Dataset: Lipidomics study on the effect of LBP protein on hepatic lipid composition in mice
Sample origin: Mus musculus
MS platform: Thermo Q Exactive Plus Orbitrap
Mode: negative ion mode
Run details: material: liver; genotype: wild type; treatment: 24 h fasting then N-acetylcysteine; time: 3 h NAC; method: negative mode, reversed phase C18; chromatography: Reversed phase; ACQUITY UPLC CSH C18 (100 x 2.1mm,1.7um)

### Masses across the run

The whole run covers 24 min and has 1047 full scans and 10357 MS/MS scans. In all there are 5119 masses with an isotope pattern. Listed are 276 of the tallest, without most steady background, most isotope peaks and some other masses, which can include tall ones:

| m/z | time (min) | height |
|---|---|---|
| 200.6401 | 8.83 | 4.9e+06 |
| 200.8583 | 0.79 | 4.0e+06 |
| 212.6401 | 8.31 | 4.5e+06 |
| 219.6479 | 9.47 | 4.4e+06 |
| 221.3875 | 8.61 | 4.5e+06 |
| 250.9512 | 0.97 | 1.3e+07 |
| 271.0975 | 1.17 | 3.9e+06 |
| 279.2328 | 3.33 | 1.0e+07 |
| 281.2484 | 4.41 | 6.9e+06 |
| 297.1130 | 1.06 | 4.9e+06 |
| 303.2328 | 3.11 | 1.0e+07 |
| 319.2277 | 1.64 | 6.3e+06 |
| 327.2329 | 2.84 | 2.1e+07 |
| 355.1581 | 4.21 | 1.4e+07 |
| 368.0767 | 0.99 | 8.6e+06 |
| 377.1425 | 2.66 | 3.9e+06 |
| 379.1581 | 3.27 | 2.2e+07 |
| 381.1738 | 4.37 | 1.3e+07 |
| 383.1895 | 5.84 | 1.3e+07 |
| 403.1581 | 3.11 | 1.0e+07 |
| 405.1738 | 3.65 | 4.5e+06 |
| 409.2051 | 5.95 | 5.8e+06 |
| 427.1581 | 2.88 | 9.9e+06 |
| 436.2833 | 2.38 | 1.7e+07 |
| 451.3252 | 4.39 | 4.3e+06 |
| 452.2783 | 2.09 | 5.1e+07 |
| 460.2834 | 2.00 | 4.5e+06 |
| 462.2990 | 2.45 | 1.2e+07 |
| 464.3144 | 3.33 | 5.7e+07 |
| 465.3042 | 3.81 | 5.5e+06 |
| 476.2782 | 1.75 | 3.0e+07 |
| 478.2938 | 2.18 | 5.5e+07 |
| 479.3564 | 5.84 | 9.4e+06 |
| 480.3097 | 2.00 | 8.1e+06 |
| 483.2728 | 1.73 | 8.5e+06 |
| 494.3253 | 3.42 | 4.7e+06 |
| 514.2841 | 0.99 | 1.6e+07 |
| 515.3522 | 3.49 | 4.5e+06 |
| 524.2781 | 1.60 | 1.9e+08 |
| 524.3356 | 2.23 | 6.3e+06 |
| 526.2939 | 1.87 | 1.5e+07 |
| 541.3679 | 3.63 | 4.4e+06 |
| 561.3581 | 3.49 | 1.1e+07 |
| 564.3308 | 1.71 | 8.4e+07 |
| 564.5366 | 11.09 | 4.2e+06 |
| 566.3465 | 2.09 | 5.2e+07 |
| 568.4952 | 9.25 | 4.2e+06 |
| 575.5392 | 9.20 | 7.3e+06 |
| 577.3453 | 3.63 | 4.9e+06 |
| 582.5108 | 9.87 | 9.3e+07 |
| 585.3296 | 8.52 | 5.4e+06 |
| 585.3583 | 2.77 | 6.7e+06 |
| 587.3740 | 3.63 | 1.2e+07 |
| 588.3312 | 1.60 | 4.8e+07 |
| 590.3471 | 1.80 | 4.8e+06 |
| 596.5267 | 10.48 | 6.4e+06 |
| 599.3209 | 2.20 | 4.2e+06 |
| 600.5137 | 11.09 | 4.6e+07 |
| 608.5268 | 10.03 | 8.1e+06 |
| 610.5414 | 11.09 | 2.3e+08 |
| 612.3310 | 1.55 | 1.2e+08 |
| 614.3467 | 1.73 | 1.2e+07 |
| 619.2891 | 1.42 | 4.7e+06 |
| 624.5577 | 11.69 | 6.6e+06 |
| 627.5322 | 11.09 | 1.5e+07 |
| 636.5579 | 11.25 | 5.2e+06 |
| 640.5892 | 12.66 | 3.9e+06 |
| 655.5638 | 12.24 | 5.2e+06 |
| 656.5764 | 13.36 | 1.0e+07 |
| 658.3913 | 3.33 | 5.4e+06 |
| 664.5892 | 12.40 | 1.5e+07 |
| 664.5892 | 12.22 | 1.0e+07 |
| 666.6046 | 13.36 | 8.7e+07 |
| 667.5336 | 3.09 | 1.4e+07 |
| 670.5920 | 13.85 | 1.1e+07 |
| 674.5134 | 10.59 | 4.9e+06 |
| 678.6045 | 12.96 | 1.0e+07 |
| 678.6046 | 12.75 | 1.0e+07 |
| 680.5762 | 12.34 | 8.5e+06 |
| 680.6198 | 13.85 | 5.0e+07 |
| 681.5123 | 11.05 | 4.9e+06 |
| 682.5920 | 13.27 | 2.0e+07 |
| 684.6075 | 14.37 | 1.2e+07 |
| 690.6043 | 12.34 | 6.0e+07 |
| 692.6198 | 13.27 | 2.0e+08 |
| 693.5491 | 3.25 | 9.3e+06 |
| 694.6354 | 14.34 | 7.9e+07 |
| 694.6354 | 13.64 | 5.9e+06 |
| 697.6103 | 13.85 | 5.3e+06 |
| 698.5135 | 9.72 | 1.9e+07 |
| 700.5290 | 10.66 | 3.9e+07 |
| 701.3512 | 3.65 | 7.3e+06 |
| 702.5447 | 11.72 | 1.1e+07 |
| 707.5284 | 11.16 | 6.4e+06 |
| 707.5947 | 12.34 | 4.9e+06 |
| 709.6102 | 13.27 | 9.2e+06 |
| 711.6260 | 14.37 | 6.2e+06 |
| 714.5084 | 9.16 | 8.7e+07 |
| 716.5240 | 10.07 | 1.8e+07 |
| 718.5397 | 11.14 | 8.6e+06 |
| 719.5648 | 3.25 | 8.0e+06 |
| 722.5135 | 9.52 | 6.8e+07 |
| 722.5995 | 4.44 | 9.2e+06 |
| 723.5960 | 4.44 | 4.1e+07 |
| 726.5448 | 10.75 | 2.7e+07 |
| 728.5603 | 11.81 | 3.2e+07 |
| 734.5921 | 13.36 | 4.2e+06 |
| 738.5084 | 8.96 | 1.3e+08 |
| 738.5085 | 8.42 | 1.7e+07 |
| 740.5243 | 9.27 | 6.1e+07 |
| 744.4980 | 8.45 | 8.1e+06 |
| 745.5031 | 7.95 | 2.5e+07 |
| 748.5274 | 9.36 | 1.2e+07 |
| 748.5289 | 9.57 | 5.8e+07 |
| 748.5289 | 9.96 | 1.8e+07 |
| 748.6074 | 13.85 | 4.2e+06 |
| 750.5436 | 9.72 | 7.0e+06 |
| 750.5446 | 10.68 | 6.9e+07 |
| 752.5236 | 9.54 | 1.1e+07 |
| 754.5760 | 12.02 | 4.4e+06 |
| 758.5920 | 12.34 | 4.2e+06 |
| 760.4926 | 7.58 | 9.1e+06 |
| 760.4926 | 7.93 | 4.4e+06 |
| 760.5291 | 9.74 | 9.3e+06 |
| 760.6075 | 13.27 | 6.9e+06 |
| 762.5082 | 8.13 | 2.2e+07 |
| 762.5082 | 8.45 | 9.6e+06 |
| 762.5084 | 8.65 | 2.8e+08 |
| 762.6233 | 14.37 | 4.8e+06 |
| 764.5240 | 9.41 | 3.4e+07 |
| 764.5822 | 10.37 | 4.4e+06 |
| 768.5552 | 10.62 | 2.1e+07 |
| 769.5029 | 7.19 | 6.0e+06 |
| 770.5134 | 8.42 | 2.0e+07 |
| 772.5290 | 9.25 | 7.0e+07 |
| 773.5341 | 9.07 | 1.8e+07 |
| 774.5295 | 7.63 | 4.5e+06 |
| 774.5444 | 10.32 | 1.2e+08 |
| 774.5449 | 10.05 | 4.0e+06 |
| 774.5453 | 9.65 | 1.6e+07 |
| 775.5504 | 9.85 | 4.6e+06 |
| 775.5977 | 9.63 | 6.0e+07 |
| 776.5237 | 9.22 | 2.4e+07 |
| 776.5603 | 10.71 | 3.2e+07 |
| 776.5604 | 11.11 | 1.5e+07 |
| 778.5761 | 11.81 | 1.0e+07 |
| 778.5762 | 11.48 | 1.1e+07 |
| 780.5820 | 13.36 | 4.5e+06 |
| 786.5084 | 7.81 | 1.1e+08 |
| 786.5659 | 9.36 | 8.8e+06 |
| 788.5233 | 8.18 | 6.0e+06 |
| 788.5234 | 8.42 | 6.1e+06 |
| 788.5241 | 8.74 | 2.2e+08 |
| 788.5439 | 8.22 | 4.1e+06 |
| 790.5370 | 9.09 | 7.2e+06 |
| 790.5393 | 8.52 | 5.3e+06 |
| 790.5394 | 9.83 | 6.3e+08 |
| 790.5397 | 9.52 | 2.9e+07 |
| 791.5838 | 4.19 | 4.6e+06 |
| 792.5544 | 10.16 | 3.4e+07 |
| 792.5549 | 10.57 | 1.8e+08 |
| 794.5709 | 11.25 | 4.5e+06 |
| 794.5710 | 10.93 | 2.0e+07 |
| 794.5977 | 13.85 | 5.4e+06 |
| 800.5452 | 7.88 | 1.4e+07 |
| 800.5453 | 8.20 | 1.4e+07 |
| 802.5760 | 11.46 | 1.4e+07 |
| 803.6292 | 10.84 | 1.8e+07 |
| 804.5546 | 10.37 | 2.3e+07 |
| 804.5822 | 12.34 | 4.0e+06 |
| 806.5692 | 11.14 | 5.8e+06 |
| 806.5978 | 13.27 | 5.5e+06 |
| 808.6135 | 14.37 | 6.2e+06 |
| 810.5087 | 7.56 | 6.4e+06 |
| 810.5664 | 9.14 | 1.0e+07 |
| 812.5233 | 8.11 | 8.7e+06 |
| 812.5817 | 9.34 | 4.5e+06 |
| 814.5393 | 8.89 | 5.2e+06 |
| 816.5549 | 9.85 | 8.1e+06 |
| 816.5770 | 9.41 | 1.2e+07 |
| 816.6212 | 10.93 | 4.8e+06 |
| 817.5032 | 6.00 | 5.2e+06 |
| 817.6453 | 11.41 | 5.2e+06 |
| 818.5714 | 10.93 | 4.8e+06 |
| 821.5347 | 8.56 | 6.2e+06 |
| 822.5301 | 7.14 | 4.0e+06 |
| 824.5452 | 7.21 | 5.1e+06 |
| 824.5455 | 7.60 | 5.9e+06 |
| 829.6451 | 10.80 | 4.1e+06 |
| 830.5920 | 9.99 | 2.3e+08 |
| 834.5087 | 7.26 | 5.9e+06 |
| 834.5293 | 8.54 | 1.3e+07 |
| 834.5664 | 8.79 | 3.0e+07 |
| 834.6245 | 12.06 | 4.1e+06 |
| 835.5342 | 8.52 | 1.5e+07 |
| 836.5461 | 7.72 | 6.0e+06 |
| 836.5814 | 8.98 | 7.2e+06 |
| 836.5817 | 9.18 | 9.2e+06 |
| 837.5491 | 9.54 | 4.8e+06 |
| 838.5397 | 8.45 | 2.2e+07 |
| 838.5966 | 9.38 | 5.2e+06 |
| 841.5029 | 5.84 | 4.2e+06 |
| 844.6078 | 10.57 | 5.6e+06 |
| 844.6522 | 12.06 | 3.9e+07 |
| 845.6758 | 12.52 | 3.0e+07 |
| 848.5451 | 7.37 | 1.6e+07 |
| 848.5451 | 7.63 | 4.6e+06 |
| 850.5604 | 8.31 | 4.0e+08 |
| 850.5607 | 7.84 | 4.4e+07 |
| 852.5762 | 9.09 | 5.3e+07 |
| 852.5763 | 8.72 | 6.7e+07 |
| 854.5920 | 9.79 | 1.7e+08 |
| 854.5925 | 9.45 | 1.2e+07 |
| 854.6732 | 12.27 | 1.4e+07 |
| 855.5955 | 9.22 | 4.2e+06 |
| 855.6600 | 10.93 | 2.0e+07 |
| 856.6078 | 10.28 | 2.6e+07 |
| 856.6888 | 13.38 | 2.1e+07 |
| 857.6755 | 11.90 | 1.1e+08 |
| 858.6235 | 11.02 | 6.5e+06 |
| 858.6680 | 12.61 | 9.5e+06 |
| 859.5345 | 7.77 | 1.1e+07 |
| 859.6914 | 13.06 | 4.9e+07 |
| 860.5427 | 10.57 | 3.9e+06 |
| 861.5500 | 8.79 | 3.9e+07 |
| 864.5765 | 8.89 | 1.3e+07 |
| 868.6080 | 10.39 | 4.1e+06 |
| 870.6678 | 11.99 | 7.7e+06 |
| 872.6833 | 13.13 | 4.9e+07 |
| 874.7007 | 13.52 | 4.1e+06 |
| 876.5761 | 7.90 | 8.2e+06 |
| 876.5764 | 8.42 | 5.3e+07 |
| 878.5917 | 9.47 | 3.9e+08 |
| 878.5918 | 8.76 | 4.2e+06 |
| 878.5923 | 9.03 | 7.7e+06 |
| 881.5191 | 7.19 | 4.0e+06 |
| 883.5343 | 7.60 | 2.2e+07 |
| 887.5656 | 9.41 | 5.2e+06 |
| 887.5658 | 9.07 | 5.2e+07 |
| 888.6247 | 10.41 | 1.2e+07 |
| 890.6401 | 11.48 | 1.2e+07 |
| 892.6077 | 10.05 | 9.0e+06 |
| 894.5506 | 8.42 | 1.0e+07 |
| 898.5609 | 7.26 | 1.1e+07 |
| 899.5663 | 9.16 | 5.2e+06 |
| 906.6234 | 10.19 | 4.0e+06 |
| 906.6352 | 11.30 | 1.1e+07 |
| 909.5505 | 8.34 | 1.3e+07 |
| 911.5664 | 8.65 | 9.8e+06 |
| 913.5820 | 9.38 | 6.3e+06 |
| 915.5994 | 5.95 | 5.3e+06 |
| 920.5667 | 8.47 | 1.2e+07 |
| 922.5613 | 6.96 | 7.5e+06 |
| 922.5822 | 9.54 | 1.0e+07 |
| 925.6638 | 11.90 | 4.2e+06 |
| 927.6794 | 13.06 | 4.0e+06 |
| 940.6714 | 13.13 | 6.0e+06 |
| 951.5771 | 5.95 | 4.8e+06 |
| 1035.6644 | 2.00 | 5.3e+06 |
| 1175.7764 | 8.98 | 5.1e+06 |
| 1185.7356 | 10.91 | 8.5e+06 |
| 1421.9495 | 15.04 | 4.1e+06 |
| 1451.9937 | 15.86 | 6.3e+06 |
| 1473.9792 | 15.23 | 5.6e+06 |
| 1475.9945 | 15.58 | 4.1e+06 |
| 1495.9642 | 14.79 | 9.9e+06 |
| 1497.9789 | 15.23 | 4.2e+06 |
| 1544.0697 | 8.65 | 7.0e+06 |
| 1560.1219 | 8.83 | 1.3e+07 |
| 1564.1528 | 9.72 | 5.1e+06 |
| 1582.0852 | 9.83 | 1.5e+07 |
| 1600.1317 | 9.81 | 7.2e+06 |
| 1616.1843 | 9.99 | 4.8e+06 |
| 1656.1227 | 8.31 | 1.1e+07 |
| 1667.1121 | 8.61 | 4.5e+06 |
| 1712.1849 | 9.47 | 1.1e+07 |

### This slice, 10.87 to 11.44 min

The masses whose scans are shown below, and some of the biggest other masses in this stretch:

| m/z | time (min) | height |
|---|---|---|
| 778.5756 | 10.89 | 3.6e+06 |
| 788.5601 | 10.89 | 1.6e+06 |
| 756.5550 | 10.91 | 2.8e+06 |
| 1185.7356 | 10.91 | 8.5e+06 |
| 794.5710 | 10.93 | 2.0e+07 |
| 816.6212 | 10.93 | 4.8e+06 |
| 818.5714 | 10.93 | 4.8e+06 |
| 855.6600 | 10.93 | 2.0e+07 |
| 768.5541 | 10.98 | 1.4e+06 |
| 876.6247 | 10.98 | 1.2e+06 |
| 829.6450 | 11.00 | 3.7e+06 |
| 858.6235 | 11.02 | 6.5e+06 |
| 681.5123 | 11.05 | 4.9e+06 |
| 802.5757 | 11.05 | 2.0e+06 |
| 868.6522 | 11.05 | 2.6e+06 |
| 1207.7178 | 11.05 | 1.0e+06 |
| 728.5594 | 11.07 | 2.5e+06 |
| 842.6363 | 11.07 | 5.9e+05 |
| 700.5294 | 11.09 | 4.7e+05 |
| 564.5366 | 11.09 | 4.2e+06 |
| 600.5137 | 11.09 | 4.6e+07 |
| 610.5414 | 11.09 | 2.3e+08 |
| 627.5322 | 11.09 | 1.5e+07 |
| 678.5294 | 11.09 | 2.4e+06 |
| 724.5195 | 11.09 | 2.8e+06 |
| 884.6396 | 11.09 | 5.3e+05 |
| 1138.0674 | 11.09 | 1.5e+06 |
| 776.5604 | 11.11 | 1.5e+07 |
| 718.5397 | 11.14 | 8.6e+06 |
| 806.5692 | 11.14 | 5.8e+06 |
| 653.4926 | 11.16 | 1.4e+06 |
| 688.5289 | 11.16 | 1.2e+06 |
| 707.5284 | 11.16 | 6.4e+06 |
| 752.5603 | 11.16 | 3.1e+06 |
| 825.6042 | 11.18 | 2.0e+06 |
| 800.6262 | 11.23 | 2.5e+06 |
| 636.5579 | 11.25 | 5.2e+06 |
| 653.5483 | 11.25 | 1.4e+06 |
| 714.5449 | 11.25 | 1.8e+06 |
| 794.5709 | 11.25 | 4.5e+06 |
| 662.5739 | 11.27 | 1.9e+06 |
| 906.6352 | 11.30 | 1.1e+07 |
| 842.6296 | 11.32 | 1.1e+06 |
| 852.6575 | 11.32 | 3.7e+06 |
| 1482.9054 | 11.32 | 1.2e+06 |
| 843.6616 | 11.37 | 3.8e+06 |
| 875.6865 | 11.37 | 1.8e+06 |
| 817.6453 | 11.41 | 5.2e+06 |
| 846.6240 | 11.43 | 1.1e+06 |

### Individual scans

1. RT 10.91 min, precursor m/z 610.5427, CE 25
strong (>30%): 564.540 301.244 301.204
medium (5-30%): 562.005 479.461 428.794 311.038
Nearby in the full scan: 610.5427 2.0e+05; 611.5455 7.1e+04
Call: Best ion formula, uncertain: C37H72NO5-.

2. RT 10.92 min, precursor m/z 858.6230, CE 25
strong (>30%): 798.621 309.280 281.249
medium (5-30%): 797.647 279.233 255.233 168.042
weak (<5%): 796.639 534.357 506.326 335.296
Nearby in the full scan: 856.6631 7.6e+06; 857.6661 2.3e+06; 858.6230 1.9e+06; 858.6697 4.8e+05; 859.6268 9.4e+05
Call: The ion is C47H89NO10P-. Confidence 0.94. Likely class: Glycerophospholipids. This scan alone may not settle the call.
Peak assignments:
168.042: C4H11NO4P-
255.233: C16H31O2-
279.233: C18H31O2-
281.249: C18H33O2-
309.280: C20H37O2-
335.296: C22H39O2-
534.357: C27H53NO7P-

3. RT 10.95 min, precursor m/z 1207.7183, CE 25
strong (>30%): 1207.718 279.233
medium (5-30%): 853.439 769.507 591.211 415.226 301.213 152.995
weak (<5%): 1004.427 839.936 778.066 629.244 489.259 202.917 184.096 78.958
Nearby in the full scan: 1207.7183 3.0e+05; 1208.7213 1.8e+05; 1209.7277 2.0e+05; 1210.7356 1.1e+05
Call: Best ion formula, uncertain: C63H110NaO16P2-. This ion alone may not settle the call. Confidence 0.73.
Peak assignments:
279.233: C18H31O2-
415.226: C28H31O3-
853.439: C42H72NaO12P2-
1207.718: C63H110NaO16P2- precursor

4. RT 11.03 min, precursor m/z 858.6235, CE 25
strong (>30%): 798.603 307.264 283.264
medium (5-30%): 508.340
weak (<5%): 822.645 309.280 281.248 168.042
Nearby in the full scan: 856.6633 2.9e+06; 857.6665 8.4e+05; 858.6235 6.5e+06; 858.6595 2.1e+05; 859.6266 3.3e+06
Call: [M+HCOO]- of PC 18:0_20:2, C46H88NO8P (rule-based lipid annotation). Double-bond positions are not determined.
Peak assignments:
283.264: C18H35O2-
307.264: C20H35O2-
309.280: C20H37O2-
508.340: C25H51NO7P-
798.603: C45H85NO8P-

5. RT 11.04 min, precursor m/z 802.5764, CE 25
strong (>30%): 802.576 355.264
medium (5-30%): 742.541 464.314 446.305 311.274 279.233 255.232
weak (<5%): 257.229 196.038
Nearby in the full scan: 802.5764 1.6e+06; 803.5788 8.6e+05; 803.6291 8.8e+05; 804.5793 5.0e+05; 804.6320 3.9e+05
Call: Tentatively the lipid PE O-42:7 (C47H82NO7P, [M-H]-). Confidence 0.52.
Peak assignments:
255.232: C16H31O2-
279.233: C18H31O2-
311.274: C23H35-
355.264: C24H35O2-
446.305: C23H45NO5P-
464.314: C23H47NO6P-
802.576: C47H81NO7P- precursor

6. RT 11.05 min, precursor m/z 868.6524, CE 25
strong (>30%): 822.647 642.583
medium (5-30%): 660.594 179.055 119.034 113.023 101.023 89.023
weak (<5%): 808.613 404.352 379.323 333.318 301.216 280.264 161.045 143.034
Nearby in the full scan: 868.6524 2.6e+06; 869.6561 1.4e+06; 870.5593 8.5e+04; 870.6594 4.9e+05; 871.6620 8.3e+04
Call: The ion is C49H90NO11-. Confidence 1.00.
Peak assignments:
113.023: C5H5O3-
119.034: C4H7O4-
179.055: C6H11O6-
642.583: C42H76NO3-
660.594: C42H78NO4-
822.647: C48H88NO9-

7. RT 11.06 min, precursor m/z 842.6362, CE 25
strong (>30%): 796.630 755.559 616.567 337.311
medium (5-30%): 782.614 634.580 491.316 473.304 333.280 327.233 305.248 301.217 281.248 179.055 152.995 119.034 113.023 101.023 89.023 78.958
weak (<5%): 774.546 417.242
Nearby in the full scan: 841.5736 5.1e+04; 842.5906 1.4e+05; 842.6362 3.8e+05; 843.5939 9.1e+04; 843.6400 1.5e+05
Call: Mass differences fit CH2O2 to 796.630, C2H4O2 to 782.614.

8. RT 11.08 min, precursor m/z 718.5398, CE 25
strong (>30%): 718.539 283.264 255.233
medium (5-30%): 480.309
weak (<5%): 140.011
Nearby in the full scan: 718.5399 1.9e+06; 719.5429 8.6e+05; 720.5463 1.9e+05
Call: phosphatidylethanolamine; PE 16:0_18:0; C39H78NO8P; [M-H]-.
Peak assignments:
255.233: C16H31O2-
283.264: C18H35O2-
480.309: C23H47NO7P-
718.539: C39H77NO8P- precursor

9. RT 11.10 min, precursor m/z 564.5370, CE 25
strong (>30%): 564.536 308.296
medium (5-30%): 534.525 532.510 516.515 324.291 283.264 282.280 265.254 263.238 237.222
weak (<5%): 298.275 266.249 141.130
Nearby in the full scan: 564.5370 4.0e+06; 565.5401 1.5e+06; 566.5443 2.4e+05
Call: Comes out with scan 1, and together they fit one molecule, C36H71NO3, as [M+HCOO]- there and [M-H]- here. [M-H]- of Cer 36:1;O2, C36H71NO3; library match, given at the level the spectrum supports.
Peak assignments:
237.222: C16H29O-
263.238: C18H31O-
265.254: C18H33O-
282.280: C18H36NO-
283.264: C18H35O2-
308.296: C20H38NO-
324.291: C20H38NO2-
532.510: C35H66NO2-
534.525: C35H68NO2-
564.536: C36H70NO3- precursor

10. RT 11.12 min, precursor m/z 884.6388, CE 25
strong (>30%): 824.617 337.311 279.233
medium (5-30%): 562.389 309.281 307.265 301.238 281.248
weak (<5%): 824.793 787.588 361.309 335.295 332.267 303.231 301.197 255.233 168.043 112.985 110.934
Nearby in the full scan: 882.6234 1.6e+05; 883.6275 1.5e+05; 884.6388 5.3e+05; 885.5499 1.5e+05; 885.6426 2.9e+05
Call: Level 3: PC 18:2_22:1 | C48H90NO8P | [M+HCOO]-.
Peak assignments:
168.043: C4H11NO4P-
255.233: C16H31O2-
279.233: C18H31O2-
281.248: C18H33O2-
301.238: C17H33O4-
307.265: C20H35O2-
335.295: C22H39O2-
337.311: C22H41O2-
824.617: C47H87NO8P-

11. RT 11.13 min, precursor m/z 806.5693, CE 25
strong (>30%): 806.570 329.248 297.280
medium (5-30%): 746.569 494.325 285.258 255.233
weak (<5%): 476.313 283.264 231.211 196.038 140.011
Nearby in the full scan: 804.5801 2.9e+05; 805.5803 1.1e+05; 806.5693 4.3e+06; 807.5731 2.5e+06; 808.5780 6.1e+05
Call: PE 19:0_22:5, C46H82NO8P, [M-H]-; phosphatidylethanolamine by its class-specific fragments.
Peak assignments:
140.011: C2H7NO4P-
255.233: C16H31O2-
283.264: C18H35O2-
285.258: C21H33-
297.280: C19H37O2-
329.248: C22H33O2-
494.325: C24H49NO7P-
806.570: C46H81NO8P- precursor

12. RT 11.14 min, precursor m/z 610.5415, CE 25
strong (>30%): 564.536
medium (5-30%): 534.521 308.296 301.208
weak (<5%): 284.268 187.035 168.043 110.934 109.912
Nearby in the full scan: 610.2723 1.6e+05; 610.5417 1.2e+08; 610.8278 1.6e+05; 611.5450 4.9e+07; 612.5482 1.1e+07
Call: Appears at about the same time as scan 9, and the two masses fit one molecule, C36H71NO3, as [M-H]- there and [M+HCOO]- here. So this ion is probably C37H72NO5-.
Peak assignments:
308.296: C20H38NO-
564.536: C36H70NO3-

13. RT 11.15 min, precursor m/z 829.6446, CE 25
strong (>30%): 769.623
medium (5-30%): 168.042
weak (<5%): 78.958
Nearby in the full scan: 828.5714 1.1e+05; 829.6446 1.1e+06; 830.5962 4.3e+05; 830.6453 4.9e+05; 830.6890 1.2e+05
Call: Lipid SM 40:2;O2 (C45H89N2O6P, [M+HCOO]-); chains and positions are not fixed. Confidence 0.91.
Peak assignments:
168.042: C4H11NO4P-
769.623: C44H86N2O6P-

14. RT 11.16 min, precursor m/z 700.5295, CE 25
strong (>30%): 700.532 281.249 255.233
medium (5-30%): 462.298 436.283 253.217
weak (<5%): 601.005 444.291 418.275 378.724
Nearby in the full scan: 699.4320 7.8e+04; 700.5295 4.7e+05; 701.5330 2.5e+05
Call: C39H75NO7P-; most likely C39H76NO7P as [M-H]-. No structure assigned. Confidence 0.99.
Peak assignments:
253.217: C16H29O2-
255.233: C16H31O2-
281.249: C18H33O2-
436.283: C21H43NO6P-
462.298: C23H45NO6P-
700.532: C39H75NO7P- precursor

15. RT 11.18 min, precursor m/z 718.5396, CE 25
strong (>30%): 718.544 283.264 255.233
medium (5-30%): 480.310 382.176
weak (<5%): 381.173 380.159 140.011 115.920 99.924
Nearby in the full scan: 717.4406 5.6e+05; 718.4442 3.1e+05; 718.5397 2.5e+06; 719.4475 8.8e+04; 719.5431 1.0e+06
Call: Level 3: PE 16:0_18:0 | C39H78NO8P | [M-H]-. Branching and the place of the chain on the backbone are not determined.
Peak assignments:
255.233: C16H31O2-
283.264: C18H35O2-
480.310: C23H47NO7P-
718.544: C39H77NO8P- precursor

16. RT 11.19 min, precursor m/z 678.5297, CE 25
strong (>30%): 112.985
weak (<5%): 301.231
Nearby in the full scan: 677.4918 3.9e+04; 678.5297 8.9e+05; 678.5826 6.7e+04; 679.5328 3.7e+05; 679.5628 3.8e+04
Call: Appears at about the same time as scan 9, and the two masses fit one molecule, C36H71NO3, as [M-H]- there and [M+CF3COO]- here. Going by this scan only: The ion is C38H73NNaO7-. This ion alone may not settle the call. Confidence 0.98.
Peak assignments:
112.985: C2H2NaO4-

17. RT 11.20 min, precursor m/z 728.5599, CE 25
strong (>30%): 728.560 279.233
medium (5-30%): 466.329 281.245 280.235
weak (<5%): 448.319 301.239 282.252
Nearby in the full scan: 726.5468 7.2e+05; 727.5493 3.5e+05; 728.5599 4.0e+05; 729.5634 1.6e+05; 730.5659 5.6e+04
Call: C41H79NO7P-; most likely C41H80NO7P as [M-H]-. No structure assigned. Confidence 0.99.
Peak assignments:
279.233: C18H31O2-
466.329: C23H49NO6P-
728.560: C41H79NO7P- precursor

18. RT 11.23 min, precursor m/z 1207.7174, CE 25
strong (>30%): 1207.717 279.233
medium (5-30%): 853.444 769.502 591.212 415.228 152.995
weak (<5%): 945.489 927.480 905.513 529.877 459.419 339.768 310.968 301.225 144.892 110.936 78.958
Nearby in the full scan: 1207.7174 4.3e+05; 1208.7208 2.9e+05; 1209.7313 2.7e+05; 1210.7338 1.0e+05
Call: Best ion formula, uncertain: C63H110NaO16P2-. This ion alone may not settle the call. Confidence 0.73.
Peak assignments:
279.233: C18H31O2-
415.228: C28H31O3-
459.419: C31H55O2-
853.444: C44H71O12P2-
927.480: C47H77O14P2-
1207.717: C63H110NaO16P2- precursor

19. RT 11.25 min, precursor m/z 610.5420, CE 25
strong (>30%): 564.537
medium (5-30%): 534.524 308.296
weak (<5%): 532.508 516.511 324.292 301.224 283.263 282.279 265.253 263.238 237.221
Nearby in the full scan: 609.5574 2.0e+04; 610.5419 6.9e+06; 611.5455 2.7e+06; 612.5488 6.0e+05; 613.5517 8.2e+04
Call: Elutes with scan 9, and together they fit one molecule, C36H71NO3, as [M-H]- there and [M+HCOO]- here. That would make the ion C37H72NO5-.
Peak assignments:
263.238: C18H31O-
308.296: C20H38NO-
534.524: C35H68NO2-
564.537: C36H70NO3-

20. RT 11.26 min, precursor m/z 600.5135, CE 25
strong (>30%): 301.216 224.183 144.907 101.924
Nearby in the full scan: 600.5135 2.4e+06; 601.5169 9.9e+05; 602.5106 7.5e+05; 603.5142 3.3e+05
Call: Comes out with scan 9, and the two masses fit one molecule, C36H71NO3, as [M-H]- there and [M+Cl]- here. So this ion is probably C36H71ClNO3-.

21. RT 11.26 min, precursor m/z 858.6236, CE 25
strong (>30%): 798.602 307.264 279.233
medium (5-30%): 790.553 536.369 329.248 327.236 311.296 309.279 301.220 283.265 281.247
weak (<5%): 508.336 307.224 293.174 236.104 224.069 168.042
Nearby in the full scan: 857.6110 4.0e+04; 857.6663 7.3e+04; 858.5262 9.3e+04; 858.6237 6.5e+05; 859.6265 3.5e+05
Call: phosphatidylcholine; PC 38:2; C46H88NO8P; [M+HCOO]-. Only the total of carbons and double bonds is known.
Peak assignments:
279.233: C18H31O2-
283.265: C18H35O2-
307.264: C20H35O2-
309.279: C20H37O2-
311.296: C20H39O2-
329.248: C22H33O2-
790.553: C46H79O8P-•
798.602: C45H85NO8P-

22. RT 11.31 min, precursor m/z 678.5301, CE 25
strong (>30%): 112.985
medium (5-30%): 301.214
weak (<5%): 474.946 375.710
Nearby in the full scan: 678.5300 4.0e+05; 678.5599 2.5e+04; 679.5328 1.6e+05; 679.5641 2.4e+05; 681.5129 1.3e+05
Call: This mass peaks at the same time as that of scan 9, and the two masses fit one molecule, C36H71NO3, as [M-H]- there and [M+CF3COO]- here. From this scan alone: Likely inorganic or metal-containing ion. Confidence 0.65.

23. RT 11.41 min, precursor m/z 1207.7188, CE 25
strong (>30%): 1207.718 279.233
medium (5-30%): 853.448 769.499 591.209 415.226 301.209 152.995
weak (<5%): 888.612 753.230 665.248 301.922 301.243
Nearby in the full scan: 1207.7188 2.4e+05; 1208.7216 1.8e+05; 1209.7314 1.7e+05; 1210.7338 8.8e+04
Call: Best ion formula, uncertain: C63H110NaO16P2-. This ion alone may not settle the call. Confidence 0.73.
Peak assignments:
279.233: C18H31O2-
1207.718: C63H110NaO16P2- precursor

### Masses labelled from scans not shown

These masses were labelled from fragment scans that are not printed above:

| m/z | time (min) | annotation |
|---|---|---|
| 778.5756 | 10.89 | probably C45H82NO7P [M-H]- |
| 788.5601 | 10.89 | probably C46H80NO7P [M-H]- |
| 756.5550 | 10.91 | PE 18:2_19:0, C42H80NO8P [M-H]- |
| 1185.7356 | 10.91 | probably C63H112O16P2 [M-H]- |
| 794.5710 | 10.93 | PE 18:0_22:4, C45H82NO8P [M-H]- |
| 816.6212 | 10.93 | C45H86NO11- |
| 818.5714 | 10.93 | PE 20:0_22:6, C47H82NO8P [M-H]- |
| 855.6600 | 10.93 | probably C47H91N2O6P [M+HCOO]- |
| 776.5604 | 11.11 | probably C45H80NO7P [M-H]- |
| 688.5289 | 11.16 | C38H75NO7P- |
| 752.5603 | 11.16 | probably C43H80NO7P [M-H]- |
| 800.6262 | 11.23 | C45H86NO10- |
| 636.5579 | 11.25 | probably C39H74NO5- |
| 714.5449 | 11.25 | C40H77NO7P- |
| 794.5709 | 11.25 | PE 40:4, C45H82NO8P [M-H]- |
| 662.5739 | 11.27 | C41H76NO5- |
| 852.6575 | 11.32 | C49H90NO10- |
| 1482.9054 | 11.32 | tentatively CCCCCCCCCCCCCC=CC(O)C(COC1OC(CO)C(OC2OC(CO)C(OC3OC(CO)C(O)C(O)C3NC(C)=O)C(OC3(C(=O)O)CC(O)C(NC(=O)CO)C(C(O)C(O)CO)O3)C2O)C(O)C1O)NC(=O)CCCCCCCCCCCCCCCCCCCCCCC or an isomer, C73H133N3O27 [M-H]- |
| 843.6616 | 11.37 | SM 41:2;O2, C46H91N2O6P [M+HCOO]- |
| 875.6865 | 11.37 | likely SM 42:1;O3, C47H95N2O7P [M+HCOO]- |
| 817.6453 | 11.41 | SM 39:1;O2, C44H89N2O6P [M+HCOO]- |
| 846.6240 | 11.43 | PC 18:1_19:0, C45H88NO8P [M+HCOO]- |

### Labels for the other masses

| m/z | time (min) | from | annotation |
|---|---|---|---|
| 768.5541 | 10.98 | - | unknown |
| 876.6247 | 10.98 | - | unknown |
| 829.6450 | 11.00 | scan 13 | SM 40:2;O2, C45H89N2O6P [M+HCOO]- |
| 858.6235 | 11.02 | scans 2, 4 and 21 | PC 18:0_20:2, C46H88NO8P [M+HCOO]- |
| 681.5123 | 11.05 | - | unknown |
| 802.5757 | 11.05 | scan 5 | tentatively PE O-42:7, C47H82NO7P [M-H]- |
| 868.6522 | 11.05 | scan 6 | C49H90NO11- |
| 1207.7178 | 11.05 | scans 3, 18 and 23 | tentatively C63H110NaO16P2- |
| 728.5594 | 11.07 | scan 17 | probably C41H80NO7P [M-H]- |
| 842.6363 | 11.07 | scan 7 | unknown |
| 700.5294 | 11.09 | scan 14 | probably C39H76NO7P [M-H]- |
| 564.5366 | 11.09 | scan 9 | putatively Cer 36:1;O2, C36H71NO3 [M-H]- |
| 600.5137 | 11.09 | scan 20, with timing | probably [M+Cl]- of the molecule that gives 564.5366 (putatively Cer 36:1;O2) |
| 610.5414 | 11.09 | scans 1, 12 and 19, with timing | probably [M+HCOO]- of the molecule that gives 564.5366 (putatively Cer 36:1;O2) |
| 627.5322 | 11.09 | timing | probably [M+NO3]- of the molecule that gives 564.5366 (putatively Cer 36:1;O2) |
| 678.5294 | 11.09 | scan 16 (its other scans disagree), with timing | probably C38H73NNaO7-, though it may just be [M+CF3COO]- of the molecule that gives 564.5366 (putatively Cer 36:1;O2) |
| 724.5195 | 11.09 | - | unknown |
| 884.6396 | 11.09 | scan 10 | PC 18:2_22:1, C48H90NO8P [M+HCOO]- |
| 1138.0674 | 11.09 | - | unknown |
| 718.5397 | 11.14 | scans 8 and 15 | PE 16:0_18:0, C39H78NO8P [M-H]- |
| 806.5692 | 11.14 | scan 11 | PE 19:0_22:5, C46H82NO8P [M-H]- |
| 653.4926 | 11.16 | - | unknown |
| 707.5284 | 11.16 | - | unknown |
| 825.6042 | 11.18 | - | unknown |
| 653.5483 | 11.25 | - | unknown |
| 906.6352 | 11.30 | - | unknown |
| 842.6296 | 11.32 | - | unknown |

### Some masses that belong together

- At 11.09 min, 4 masses probably come from one molecule, putatively Cer 36:1;O2 (C36H71NO3): 564.5366 [M-H]-, 610.5414 [M+HCOO]-, 600.5137 [M+Cl]- and 627.5322 [M+NO3]-.